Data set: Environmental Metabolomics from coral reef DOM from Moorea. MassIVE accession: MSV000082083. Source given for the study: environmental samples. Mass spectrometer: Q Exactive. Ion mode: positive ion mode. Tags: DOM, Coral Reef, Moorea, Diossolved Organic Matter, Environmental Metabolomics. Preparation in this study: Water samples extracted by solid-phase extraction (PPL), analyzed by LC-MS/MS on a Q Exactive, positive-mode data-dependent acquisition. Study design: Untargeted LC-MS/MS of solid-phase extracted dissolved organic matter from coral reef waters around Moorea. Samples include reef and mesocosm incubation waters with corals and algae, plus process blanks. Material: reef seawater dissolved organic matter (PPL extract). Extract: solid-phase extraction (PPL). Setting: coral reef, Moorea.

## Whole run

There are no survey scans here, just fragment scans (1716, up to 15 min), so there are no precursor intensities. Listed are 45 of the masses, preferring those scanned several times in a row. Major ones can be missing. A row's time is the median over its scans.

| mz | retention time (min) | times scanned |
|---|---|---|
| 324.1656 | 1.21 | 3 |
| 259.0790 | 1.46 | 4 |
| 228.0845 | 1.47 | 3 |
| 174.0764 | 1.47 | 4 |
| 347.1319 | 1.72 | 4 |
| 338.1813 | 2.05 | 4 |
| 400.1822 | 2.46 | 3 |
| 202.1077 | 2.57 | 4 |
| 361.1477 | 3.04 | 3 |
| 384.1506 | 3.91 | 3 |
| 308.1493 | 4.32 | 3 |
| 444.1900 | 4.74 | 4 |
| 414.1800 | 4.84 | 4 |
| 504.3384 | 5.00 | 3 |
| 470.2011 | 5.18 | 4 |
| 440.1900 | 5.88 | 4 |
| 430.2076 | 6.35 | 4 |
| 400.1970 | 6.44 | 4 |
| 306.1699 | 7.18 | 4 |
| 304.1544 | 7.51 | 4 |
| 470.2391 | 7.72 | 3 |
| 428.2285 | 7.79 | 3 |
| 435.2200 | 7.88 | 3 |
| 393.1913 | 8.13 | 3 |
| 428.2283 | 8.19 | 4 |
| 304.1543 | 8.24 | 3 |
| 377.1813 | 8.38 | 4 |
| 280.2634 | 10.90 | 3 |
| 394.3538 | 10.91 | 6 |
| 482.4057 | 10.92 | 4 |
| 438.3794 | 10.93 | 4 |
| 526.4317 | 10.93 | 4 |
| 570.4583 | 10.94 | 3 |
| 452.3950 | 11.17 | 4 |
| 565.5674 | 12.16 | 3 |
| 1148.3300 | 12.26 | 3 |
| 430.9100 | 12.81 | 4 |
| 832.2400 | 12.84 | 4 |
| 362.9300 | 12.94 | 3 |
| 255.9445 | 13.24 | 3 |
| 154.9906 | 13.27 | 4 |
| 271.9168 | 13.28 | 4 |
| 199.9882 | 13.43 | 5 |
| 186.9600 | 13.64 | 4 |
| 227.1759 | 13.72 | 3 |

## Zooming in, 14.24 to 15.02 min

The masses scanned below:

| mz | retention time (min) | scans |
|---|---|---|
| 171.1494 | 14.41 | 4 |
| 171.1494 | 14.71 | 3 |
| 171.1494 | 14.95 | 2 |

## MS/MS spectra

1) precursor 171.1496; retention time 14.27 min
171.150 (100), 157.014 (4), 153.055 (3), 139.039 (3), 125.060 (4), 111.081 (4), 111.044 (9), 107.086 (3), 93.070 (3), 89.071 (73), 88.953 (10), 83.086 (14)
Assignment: Ion C9H19N2O+, likely [M+H]+ of C9H18N2O; structure open. Confidence 0.96.
Peak assignments: 83.086 = C6H11+; 89.071 = C3H9N2O+; 93.070 = C7H9+; 107.086 = C8H11+; 111.081 = C7H11O+; 171.150 = precursor

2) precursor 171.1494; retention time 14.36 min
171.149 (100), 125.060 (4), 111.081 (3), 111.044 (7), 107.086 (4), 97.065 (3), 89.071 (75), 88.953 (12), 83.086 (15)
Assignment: Ion C9H19N2O+, likely [M+H]+ of C9H18N2O; structure open. Confidence 0.96.
Peak assignments: 83.086 = C6H11+; 89.071 = C3H9N2O+; 97.065 = C6H9O+; 107.086 = C8H11+; 111.081 = C7H11O+; 171.149 = precursor

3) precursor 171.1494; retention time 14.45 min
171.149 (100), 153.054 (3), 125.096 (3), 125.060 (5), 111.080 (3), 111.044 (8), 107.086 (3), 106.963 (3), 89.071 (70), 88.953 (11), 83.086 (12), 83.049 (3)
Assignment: Ion C9H19N2O+, likely [M+H]+ of C9H18N2O; structure open. Confidence 0.96.
Peak assignments: 83.049 = C5H7O+; 83.086 = C6H11+; 89.071 = C3H9N2O+; 107.086 = C8H11+; 111.080 = C7H11O+; 125.096 = C8H13O+; 171.149 = precursor

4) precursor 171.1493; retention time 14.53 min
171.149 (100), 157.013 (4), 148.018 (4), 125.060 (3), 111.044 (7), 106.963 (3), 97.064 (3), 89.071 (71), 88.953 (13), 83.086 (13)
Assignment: Ion C9H19N2O+, likely [M+H]+ of C9H18N2O; structure open. Confidence 0.96.
Peak assignments: 83.086 = C6H11+; 89.071 = C3H9N2O+; 97.064 = C6H9O+; 171.149 = precursor

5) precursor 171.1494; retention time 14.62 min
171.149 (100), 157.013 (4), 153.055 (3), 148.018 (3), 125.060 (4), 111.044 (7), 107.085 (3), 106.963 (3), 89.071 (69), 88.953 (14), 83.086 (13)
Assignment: Ion C9H19N2O+, likely [M+H]+ of C9H18N2O; structure open. Confidence 0.96.
Peak assignments: 83.086 = C6H11+; 89.071 = C3H9N2O+; 107.085 = C8H11+; 171.149 = precursor

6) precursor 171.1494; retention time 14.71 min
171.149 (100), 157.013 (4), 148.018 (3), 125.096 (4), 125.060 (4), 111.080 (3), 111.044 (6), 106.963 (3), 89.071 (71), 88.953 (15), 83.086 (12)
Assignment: Ion C9H19N2O+, likely [M+H]+ of C9H18N2O; structure open. Confidence 0.96.
Peak assignments: 83.086 = C6H11+; 89.071 = C3H9N2O+; 111.080 = C7H11O+; 125.096 = C8H13O+; 171.149 = precursor

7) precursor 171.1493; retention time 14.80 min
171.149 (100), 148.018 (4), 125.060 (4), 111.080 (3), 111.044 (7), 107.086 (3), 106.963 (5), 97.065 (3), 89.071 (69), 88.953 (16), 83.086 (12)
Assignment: Ion C9H19N2O+, likely [M+H]+ of C9H18N2O; structure open. Confidence 0.96.
Peak assignments: 83.086 = C6H11+; 89.071 = C3H9N2O+; 97.065 = C6H9O+; 107.086 = C8H11+; 111.080 = C7H11O+; 171.149 = precursor

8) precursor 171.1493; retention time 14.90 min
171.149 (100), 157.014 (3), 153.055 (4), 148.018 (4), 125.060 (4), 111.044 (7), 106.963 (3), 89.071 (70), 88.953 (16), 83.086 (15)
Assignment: Ion C9H19N2O+, likely [M+H]+ of C9H18N2O; structure open. Confidence 0.96.
Peak assignments: 83.086 = C6H11+; 89.071 = C3H9N2O+; 171.149 = precursor

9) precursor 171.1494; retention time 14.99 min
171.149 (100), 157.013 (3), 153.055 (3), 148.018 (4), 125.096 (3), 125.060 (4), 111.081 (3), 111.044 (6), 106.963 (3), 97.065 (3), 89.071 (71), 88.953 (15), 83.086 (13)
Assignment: Ion C9H19N2O+, likely [M+H]+ of C9H18N2O; structure open. Confidence 0.96.
Peak assignments: 83.086 = C6H11+; 89.071 = C3H9N2O+; 97.065 = C6H9O+; 111.081 = C7H11O+; 125.096 = C8H13O+; 171.149 = precursor

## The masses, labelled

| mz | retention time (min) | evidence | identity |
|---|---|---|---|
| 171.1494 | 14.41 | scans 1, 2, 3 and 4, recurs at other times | probably C9H18N2O [M+H]+ (perhaps background, or a peak's tail) |
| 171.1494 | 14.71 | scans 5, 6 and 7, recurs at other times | probably C9H18N2O [M+H]+ (perhaps background, or a peak's tail) |
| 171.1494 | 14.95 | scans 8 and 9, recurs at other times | probably C9H18N2O [M+H]+ (perhaps background, or a peak's tail) |